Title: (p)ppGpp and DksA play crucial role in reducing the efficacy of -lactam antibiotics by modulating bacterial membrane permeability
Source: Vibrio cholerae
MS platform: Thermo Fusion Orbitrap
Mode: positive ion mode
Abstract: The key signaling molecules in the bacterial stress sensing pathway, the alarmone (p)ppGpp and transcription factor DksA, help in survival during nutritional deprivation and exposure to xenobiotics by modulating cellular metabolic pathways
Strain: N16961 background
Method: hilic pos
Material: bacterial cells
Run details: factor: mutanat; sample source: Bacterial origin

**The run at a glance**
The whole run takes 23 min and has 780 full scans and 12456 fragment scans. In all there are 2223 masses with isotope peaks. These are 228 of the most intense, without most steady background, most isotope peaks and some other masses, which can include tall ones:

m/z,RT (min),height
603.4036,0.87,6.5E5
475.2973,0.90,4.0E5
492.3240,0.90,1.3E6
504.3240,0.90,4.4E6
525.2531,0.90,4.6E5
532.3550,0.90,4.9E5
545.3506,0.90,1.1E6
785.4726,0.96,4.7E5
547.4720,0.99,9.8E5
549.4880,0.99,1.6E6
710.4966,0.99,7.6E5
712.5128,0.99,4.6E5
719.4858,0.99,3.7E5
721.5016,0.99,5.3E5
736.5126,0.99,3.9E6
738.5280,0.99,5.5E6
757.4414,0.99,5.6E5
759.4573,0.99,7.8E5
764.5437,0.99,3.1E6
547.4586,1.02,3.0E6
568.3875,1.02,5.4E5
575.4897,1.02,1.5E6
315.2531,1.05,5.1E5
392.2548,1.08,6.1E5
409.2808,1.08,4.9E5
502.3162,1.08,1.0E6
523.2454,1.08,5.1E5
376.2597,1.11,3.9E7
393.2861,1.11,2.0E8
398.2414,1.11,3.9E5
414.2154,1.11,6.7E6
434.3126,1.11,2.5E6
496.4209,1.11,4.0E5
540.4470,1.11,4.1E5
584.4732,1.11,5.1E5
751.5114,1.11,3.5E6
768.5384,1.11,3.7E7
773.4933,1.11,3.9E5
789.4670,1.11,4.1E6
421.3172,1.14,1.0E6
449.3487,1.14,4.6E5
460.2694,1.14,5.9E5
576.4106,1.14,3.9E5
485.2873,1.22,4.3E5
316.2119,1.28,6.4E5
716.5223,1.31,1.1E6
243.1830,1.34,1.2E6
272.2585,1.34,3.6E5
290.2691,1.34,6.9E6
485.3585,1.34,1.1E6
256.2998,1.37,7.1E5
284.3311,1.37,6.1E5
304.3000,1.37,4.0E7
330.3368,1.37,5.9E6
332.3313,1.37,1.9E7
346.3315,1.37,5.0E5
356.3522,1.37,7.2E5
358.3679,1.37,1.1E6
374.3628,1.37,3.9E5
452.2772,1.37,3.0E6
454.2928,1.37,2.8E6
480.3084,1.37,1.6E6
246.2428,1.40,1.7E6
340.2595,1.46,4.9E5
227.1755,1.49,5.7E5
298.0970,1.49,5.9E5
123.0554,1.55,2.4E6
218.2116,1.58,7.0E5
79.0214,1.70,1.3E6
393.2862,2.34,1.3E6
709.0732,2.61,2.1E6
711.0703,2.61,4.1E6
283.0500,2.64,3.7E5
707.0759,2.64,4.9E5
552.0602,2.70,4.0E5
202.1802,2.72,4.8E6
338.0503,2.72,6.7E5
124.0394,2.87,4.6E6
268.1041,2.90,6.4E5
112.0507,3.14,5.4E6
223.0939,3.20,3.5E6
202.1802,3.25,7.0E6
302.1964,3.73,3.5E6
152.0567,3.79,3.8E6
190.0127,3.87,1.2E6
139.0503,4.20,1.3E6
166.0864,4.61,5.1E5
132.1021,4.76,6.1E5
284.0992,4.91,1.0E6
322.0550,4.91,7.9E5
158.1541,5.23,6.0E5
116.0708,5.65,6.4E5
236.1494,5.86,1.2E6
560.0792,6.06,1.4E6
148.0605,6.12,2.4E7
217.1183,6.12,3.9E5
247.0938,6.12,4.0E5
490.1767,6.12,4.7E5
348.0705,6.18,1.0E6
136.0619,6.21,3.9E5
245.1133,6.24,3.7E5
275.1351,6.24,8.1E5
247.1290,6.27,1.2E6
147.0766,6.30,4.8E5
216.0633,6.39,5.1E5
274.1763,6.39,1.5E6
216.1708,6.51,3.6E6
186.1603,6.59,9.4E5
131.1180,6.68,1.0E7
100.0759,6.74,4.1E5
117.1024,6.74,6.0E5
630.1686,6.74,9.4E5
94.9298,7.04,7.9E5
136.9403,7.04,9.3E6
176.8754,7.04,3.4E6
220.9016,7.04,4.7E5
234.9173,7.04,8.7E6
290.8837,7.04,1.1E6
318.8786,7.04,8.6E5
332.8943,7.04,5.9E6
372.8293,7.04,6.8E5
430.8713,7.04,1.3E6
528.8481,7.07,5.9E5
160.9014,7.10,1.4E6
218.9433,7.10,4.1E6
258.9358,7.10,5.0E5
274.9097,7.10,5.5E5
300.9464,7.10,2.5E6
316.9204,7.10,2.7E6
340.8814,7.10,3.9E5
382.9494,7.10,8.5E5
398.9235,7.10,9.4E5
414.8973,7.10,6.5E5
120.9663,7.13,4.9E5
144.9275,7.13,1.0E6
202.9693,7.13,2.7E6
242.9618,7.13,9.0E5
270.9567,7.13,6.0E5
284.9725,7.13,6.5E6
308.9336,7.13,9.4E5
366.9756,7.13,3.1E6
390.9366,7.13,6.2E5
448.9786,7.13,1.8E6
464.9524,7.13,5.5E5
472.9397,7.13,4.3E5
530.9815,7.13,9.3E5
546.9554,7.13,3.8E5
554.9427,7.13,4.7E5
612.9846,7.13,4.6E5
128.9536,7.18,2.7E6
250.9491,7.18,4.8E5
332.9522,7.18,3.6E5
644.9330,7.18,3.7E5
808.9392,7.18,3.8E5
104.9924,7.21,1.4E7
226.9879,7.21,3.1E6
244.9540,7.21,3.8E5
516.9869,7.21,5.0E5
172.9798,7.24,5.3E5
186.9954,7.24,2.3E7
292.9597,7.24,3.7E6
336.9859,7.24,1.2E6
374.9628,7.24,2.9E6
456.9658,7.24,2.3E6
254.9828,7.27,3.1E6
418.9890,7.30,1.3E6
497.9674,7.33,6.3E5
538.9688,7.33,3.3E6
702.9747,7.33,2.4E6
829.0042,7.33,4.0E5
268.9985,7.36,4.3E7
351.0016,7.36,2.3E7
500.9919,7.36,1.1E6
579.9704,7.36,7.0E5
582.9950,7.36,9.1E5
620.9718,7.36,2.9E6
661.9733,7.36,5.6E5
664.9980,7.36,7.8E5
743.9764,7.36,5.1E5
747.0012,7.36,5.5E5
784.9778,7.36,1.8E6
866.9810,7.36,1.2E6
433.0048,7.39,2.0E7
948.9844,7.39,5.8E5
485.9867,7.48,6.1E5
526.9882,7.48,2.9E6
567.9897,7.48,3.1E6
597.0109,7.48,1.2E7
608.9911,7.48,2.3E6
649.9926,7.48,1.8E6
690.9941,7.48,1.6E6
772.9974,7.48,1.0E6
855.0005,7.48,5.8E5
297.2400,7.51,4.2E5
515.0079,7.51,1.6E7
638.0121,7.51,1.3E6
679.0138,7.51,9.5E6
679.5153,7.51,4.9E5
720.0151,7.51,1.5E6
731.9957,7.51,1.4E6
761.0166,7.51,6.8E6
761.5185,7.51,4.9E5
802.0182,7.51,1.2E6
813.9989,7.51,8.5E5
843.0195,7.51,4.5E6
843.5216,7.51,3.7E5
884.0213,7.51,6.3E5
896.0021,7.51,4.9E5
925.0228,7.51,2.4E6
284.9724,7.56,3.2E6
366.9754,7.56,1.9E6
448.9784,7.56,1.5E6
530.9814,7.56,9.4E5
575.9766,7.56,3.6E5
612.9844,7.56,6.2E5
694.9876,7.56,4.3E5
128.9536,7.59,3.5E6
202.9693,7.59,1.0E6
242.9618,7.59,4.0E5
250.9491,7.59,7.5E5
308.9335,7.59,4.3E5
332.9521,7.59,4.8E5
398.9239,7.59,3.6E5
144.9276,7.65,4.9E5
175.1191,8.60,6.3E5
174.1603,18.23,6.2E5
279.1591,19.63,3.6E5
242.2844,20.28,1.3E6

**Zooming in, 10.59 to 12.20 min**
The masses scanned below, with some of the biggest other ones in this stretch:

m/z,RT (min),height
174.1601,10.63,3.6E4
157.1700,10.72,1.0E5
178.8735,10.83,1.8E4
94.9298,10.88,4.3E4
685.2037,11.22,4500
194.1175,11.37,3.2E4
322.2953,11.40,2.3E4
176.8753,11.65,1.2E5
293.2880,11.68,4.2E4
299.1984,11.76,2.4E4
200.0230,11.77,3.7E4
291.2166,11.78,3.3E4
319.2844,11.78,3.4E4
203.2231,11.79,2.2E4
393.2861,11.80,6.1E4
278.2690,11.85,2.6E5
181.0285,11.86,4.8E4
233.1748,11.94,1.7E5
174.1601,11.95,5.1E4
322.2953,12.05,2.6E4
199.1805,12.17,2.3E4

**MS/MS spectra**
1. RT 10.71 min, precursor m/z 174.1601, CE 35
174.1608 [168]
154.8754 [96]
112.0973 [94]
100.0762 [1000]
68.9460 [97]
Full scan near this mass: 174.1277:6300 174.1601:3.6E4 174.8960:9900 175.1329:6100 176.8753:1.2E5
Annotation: C8H20N3O+; most likely C8H19N3O as [M+H]+. No structure assigned.
Peak assignments: 100.0762 C5H10NO+; 174.1608 C8H20N3O+ precursor

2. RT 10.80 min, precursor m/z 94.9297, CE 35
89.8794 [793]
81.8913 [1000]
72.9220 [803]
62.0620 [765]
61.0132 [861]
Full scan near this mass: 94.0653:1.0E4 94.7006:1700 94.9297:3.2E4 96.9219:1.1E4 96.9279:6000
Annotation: Likely inorganic or metal-containing ion.

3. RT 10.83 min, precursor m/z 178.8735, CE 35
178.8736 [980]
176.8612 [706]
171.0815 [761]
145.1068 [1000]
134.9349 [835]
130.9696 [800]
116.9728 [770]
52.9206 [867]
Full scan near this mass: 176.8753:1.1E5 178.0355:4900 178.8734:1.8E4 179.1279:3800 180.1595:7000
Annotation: Likely inorganic or metal-containing ion.

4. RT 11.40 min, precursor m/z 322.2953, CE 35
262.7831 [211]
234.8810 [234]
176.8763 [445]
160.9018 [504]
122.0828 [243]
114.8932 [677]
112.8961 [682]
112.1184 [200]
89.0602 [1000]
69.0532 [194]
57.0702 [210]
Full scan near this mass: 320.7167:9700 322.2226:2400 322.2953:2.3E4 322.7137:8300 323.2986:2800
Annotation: Unassigned.

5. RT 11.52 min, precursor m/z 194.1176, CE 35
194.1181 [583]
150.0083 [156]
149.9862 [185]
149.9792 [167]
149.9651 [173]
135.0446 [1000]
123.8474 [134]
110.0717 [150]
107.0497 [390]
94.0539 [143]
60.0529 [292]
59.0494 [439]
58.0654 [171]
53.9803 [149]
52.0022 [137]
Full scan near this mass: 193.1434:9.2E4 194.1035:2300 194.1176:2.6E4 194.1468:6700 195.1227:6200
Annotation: C11H16NO2+; most likely C11H15NO2 as [M+H]+. No structure assigned.
Peak assignments: 58.0654 C3H8N+; 59.0494 C3H7O+; 107.0497 C7H7O+; 135.0446 C8H7O2+; 194.1181 C11H16NO2+ precursor

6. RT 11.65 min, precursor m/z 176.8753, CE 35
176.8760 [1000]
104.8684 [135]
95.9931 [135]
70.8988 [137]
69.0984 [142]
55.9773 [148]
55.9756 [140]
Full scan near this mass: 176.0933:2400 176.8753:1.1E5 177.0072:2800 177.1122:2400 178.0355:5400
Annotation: Likely inorganic or metal-containing ion.

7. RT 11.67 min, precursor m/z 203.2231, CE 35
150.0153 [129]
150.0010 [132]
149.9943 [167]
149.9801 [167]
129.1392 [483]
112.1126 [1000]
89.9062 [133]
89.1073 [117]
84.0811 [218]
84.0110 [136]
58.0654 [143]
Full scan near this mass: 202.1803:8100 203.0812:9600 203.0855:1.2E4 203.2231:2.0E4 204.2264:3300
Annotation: C10H27N4+; most likely C10H26N4 as [M+H]+. No structure assigned. Much of the strong signal is not assigned to this ion. The spectrum may be mixed.

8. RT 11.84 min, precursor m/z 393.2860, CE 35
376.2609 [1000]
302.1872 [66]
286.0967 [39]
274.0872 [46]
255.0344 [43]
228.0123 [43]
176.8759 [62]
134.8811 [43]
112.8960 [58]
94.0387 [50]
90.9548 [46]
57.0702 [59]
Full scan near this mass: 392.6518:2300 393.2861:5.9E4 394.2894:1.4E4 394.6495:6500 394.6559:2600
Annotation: [M+NH4]+ of C21H33N3O3; best candidate, uncertain: CC(C)(C)C(=O)Nc1cc(NC(=O)C(C)(C)C)cc(NC(=O)C(C)(C)C)c1. This scan alone may not settle the call.
Peak assignments: 57.0702 C4H9+; 376.2609 C21H34N3O3+
Candidates for C21H33N3O3 [M+NH4]+, with the chance of each: 55% CC(C)(C)C(=O)Nc1cc(NC(=O)C(C)(C)C)cc(NC(=O)C(C)(C)C)c1; 45% something else

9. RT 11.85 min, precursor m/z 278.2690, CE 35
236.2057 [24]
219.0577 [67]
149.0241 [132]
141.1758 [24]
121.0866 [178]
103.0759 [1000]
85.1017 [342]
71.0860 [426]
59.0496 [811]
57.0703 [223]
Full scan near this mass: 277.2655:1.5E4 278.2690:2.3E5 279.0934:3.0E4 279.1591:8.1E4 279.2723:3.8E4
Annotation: Tentatively 1-[2-(2-methoxyethoxy)ethoxy]decane, CCCCCCCCCCOCCOCCOC or a related isomer (C15H32O3, [M+NH4]+). Class: Organooxygen compounds.
Peak assignments: 57.0703 C4H9+; 59.0496 C3H7O+; 71.0860 C5H11+; 85.1017 C6H13+; 103.0759 C5H11O2+; 121.0866 C5H13O3+

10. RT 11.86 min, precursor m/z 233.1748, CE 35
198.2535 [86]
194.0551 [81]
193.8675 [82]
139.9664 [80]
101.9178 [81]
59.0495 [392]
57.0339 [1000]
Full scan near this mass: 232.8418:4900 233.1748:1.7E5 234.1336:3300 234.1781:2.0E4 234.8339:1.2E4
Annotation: Tentative composition C12H25O4+.
Peak assignments: 57.0339 C3H5O+; 59.0495 C3H7O+
Candidates, with the chance of each: 5% Tetrapropylene glycol, CC(O)COC(C)COC(C)COC(C)CO as [M+H-H2O]+; 4% 3-[3-(3-prop-2-enoxypropoxy)propoxy]propan-1-ol, C=CCOCCCOCCCOCCCO as [M+H]+; 3% CC=COC(C)COCC(C)OCC(C)O as [M+H]+ (in silico); 88% something else

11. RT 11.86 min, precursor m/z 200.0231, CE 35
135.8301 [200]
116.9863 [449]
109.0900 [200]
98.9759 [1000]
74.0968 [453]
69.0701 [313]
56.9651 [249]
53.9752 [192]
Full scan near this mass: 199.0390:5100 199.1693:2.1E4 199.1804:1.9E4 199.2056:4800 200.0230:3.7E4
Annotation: Likely inorganic or metal-containing ion.

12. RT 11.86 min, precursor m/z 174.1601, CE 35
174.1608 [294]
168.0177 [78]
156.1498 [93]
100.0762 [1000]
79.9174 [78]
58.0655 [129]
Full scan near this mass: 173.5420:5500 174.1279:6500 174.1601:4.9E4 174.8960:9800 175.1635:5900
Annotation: C8H20N3O+; most likely C8H19N3O as [M+H]+. No structure assigned. Class: Carboxylic acids and derivatives.
Peak assignments: 58.0655 C3H8N+; 100.0762 C5H10NO+; 156.1498 C8H18N3+; 174.1608 C8H20N3O+ precursor

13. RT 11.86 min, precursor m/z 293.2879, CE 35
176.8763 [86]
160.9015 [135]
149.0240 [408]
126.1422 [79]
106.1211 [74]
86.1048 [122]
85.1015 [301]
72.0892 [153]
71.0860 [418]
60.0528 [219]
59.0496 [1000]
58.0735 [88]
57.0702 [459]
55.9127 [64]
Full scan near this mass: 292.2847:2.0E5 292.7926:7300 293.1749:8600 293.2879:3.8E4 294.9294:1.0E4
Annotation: C16H38NO3+; most likely C16H34O3 as [M+NH4]+. No structure assigned. What was isolated is the M+1 isotope of that ion.

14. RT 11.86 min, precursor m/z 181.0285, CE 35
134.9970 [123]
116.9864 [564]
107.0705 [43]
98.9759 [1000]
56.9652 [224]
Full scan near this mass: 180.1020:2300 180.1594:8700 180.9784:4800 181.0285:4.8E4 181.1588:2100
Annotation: Likely inorganic or metal-containing ion.

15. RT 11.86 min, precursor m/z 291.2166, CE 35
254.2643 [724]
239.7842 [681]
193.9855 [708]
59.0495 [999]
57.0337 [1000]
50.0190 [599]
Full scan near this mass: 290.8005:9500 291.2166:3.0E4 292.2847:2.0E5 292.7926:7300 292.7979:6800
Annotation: Tentative composition C15H31O5+. Much of the strong signal is not assigned to this ion.

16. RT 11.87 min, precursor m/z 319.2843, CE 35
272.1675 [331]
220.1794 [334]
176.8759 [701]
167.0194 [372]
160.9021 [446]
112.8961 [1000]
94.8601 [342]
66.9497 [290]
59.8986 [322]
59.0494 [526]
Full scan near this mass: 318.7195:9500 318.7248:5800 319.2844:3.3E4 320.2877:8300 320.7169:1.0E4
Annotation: Tentative composition C18H39O4+. This ion alone may not settle the call. Much of the strong signal is not assigned to this ion.

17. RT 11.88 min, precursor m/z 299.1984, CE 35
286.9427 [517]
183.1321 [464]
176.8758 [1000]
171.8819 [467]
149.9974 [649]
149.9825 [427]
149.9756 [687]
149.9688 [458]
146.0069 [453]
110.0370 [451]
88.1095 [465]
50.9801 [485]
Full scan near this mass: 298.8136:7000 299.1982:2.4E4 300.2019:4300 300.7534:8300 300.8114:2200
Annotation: Composition C15H32KO3+; not identified further. This ion alone may not settle the call. Much of the strong signal is not assigned to this ion.

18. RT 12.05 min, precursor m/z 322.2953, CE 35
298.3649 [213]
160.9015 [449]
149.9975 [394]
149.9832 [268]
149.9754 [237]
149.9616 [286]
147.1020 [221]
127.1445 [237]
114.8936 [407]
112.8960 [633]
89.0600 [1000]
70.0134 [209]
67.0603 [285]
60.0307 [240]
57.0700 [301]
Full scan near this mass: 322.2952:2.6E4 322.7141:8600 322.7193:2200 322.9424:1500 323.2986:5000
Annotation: No confident match or formula.

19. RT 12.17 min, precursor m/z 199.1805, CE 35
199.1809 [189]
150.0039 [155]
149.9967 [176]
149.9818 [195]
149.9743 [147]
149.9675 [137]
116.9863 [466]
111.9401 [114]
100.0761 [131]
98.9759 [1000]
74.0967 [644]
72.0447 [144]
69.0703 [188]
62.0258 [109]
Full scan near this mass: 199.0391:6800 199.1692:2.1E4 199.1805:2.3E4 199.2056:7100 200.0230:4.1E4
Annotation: Tentative composition C11H23N2O+. Much of the strong signal is not assigned to this ion. The spectrum may be mixed.

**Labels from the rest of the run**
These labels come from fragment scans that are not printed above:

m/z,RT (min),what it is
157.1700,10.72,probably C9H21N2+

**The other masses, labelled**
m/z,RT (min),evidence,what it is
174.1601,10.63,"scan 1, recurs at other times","probably C8H19N3O [M+H]+ (perhaps background, or a peak's tail)"
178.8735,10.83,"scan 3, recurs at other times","probably an inorganic or metal-containing ion (perhaps background, or a peak's tail)"
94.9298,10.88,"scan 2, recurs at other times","probably an inorganic or metal-containing ion (perhaps background, or a peak's tail)"
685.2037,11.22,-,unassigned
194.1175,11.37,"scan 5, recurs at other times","probably C11H15NO2 [M+H]+ (perhaps background, or a peak's tail)"
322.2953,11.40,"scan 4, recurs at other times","unassigned (perhaps background, or a peak's tail)"
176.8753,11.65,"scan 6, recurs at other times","probably an inorganic or metal-containing ion (perhaps background, or a peak's tail)"
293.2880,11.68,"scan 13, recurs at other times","perhaps an isotope peak of C16H38NO3+ (perhaps background, or a peak's tail)"
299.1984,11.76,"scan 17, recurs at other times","probably C15H32KO3+ (the spectrum may be mixed) (perhaps background, or a peak's tail)"
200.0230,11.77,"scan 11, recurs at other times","probably an inorganic or metal-containing ion (perhaps background, or a peak's tail)"
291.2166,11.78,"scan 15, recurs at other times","tentatively C15H31O5+ (the spectrum may be mixed) (perhaps background, or a peak's tail)"
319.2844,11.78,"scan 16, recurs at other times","tentatively C18H39O4+ (the spectrum may be mixed) (perhaps background, or a peak's tail)"
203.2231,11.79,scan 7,probably C10H26N4 [M+H]+ (the spectrum may be mixed)
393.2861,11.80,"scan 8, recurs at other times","tentatively CC(C)(C)C(=O)Nc1cc(NC(=O)C(C)(C)C)cc(NC(=O)C(C)(C)C)c1, C21H33N3O3 [M+NH4]+, usually a lab contaminant (perhaps background, or a peak's tail)"
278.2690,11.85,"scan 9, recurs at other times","tentatively 1-[2-(2-methoxyethoxy)ethoxy]decane or an isomer, C15H32O3 [M+NH4]+, usually a lab contaminant (perhaps background, or a peak's tail)"
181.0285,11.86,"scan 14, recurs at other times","probably an inorganic or metal-containing ion (perhaps background, or a peak's tail)"
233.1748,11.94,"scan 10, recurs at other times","tentatively C12H25O4+ (perhaps background, or a peak's tail)"
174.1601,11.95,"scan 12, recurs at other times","probably C8H19N3O [M+H]+ (perhaps background, or a peak's tail)"
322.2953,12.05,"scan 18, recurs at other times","unassigned (perhaps background, or a peak's tail)"
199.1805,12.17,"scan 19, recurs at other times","tentatively C11H23N2O+ (the spectrum may be mixed) (perhaps background, or a peak's tail)"